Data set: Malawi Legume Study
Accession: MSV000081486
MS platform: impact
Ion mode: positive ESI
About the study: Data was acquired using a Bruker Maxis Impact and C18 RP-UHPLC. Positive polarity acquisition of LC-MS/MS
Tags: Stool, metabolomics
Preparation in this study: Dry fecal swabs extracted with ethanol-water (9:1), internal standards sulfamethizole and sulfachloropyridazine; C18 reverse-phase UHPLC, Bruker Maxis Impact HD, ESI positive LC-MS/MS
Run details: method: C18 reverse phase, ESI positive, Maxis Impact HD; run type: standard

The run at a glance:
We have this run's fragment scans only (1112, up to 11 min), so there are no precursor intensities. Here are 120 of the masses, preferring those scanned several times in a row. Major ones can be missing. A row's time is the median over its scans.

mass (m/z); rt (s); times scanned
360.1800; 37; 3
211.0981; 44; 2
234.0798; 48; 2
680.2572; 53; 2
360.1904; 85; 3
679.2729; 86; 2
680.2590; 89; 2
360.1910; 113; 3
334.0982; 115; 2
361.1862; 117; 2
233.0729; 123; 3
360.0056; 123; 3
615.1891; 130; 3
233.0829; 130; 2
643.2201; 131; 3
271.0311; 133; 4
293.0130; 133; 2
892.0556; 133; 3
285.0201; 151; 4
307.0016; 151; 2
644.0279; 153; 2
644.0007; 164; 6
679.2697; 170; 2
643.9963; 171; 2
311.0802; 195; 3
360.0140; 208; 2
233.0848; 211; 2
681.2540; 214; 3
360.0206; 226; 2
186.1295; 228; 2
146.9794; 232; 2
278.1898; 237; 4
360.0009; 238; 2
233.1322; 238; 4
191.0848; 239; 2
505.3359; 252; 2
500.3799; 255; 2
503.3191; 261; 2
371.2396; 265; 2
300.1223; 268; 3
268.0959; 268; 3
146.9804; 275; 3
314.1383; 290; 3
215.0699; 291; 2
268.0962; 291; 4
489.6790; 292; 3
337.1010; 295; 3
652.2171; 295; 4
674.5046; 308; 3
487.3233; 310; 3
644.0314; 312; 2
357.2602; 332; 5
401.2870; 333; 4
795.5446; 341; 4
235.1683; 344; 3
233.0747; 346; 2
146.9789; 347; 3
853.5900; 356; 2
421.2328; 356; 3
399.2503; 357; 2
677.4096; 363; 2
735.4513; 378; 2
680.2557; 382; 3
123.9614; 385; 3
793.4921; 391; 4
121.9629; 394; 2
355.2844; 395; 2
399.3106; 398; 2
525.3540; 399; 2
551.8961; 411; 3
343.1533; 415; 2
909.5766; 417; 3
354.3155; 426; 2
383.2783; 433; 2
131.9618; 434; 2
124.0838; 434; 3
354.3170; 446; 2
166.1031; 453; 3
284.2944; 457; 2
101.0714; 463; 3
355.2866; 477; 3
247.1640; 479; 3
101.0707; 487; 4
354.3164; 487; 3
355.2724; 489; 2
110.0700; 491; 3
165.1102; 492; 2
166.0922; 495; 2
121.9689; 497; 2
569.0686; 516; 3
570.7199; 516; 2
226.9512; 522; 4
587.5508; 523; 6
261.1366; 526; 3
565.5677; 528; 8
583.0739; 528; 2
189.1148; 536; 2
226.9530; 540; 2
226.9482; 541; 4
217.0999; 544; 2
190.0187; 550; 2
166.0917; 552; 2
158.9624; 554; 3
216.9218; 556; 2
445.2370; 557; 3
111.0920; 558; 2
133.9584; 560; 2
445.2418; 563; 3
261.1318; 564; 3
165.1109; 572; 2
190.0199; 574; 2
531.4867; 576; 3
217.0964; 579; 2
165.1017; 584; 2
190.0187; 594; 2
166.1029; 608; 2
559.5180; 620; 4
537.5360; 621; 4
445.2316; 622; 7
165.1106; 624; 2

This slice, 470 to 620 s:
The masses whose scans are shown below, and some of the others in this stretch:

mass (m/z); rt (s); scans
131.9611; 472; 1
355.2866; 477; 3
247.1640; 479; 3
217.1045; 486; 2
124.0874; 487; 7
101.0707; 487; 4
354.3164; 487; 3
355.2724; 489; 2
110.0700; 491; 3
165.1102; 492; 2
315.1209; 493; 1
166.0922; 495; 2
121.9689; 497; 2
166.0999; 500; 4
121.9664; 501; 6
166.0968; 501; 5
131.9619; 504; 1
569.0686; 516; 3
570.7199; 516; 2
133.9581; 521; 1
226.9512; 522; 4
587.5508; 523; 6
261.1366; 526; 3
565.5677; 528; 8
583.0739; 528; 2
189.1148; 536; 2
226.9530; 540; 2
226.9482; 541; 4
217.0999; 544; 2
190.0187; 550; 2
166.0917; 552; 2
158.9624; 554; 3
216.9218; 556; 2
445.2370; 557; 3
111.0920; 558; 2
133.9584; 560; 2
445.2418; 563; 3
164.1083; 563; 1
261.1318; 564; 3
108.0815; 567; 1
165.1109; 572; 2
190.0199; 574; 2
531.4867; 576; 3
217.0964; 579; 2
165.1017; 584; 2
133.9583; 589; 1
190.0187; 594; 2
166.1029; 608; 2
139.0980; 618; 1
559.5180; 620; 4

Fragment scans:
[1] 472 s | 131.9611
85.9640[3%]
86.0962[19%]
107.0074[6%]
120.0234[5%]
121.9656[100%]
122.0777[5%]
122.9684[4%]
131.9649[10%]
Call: Likely inorganic or metal-containing ion. (p = 0.80)

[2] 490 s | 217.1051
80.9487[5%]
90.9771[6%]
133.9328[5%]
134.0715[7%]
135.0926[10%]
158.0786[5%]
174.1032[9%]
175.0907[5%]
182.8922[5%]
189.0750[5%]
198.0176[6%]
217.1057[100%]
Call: Likely inorganic or metal-containing ion. This scan alone may not settle the call. (p = 0.69)

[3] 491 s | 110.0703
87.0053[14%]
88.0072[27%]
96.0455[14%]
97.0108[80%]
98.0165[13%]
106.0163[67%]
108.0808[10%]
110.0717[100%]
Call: Likely formula C5H7N3 ([M+H]+, ion C5H8N3+). Much of the strong signal is not assigned to this ion.

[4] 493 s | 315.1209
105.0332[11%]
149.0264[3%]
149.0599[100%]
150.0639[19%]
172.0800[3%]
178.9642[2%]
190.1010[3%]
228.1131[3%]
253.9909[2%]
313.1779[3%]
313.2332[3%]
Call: Tentatively Diethylene glycol dibenzoate, O=C(OCCOCCOC(=O)c1ccccc1)c1ccccc1 (C18H18O5, [M+H]+). This scan alone may not settle the call. (p = 0.67).
Structure candidates for C18H18O5 [M+H]+, most likely first:
- Diethylene glycol dibenzoate, O=C(OCCOCCOC(=O)c1ccccc1)c1ccccc1: 67%
- other: 33%

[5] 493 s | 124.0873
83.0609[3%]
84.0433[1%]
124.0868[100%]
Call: Ion formula C6H10N3+; adduct and structure open. This scan alone may not settle the call. (p = 0.94)

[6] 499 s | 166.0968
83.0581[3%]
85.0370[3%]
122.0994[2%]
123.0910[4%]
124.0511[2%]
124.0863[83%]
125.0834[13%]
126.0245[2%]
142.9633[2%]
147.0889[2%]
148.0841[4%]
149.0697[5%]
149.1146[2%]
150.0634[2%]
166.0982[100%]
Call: Precursor loses C2H2O to 124.0863. Likely formula C8H11N3O ([M+H]+, ion C8H12N3O+). This scan alone may not settle the call. (p = 0.82)

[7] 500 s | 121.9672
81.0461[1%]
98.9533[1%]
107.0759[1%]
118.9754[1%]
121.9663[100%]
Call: Likely inorganic or metal-containing ion. This scan alone may not settle the call. (p = 0.72)

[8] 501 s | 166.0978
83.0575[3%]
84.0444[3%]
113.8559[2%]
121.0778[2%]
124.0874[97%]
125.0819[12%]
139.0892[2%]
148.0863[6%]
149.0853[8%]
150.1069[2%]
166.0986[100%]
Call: Precursor loses C2H2O to 124.0874. Likely formula C8H11N3O ([M+H]+, ion C8H12N3O+). This scan alone may not settle the call. (p = 0.78).
Structure candidates for C8H11N3O [M+H]+, most likely first:
- N-(2,5-dimethylpyrimidin-4-yl)acetamide, CC(=O)Nc1nc(C)ncc1C (in silico): 6%
- N-(2,6-dimethylpyrimidin-4-yl)acetamide, CC(=O)Nc1cc(C)nc(C)n1 (in silico): 4%
- N-(4,6-dimethylpyrimidin-2-yl)acetamide, CC(=O)Nc1nc(C)cc(C)n1: 4%
- other: 86%

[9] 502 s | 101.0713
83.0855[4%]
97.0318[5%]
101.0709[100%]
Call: Ion formula probably C4H9N2O+.

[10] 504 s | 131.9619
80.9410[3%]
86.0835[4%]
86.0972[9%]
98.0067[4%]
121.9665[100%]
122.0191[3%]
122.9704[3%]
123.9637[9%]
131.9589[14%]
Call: Likely inorganic or metal-containing ion. (p = 0.80)

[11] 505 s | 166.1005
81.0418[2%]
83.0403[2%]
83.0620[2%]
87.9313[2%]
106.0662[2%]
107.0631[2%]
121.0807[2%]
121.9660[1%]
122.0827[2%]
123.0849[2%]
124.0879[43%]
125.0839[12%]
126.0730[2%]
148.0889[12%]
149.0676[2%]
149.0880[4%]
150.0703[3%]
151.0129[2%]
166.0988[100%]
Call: Precursor loses H2O to 148.0889. Fragments with one fitting formula: 106.0662 C7H8N+.

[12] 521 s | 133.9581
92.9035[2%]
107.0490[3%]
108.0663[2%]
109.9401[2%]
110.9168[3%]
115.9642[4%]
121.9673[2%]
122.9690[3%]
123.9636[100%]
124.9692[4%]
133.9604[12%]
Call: Likely inorganic or metal-containing ion. (p = 0.80)

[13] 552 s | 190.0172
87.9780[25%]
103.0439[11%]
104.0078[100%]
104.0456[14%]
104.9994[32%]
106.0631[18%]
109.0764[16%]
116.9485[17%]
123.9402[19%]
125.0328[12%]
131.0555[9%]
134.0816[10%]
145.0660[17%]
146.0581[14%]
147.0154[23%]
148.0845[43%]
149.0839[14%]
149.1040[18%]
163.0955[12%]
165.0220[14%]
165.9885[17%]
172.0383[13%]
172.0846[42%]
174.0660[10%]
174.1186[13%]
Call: No annotation.

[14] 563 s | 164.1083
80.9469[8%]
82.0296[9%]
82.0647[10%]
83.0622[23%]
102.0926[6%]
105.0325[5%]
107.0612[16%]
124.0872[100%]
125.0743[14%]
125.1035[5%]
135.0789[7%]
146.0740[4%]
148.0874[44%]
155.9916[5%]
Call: Fragments with one fitting formula: 82.0647 C5H8N+, 82.0296 C4H4NO+. Ranked ion formulas (unconfirmed): C10H14NO+ 0.48.

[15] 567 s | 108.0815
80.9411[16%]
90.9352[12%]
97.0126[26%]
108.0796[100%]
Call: Ion formula probably C7H10N+.

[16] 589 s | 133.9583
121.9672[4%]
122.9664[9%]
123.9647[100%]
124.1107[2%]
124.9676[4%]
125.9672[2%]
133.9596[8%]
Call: Likely inorganic or metal-containing ion. (p = 0.80)

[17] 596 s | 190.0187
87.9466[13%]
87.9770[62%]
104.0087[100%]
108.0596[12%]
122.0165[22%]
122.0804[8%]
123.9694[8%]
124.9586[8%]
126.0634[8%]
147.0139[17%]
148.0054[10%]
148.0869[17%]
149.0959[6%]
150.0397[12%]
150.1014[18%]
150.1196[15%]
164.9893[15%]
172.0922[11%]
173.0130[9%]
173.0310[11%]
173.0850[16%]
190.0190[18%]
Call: Precursor loses HNCO to 147.0139.

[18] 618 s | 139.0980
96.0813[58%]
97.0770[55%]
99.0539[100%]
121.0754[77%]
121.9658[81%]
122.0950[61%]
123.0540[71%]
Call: Likely formula C6H10N4 ([M+H]+, ion C6H11N4+).

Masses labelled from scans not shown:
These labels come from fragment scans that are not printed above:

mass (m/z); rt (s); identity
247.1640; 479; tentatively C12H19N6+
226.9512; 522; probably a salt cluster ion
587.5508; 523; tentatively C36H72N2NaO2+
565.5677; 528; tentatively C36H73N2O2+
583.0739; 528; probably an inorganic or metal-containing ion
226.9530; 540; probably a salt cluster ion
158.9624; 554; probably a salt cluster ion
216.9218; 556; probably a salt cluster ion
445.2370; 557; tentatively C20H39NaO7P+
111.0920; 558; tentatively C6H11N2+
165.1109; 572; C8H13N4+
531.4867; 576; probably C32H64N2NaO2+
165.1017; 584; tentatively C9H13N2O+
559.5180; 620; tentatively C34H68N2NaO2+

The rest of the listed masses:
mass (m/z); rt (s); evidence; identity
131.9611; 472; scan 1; probably an inorganic or metal-containing ion
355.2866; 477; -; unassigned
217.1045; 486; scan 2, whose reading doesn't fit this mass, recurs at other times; unassigned (perhaps background, or a peak's tail)
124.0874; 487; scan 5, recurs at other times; probably C6H10N3+ (perhaps background, or a peak's tail)
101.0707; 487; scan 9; tentatively C4H9N2O+
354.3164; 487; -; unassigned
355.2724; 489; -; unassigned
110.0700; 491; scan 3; probably C5H7N3 [M+H]+ (the spectrum may be mixed)
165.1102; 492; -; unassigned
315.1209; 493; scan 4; tentatively Diethylene glycol dibenzoate, C18H18O5 [M+H]+, usually a lab contaminant
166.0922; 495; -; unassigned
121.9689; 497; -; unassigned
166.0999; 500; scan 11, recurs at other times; unassigned (perhaps background, or a peak's tail)
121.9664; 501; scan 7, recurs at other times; probably an inorganic or metal-containing ion (perhaps background, or a peak's tail)
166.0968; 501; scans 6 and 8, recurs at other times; probably C8H11N3O [M+H]+ (perhaps background, or a peak's tail)
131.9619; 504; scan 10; probably an inorganic or metal-containing ion
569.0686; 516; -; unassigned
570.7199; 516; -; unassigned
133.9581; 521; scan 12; probably an inorganic or metal-containing ion
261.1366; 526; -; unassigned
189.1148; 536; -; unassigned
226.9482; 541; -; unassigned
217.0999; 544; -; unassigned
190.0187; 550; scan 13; unassigned
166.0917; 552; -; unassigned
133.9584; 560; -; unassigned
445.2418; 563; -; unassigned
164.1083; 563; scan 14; unassigned
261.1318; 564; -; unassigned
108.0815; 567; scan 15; tentatively C7H10N+
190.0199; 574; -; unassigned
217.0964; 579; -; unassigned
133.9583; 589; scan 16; probably an inorganic or metal-containing ion
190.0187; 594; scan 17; unassigned
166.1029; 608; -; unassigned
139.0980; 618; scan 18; probably C6H10N4 [M+H]+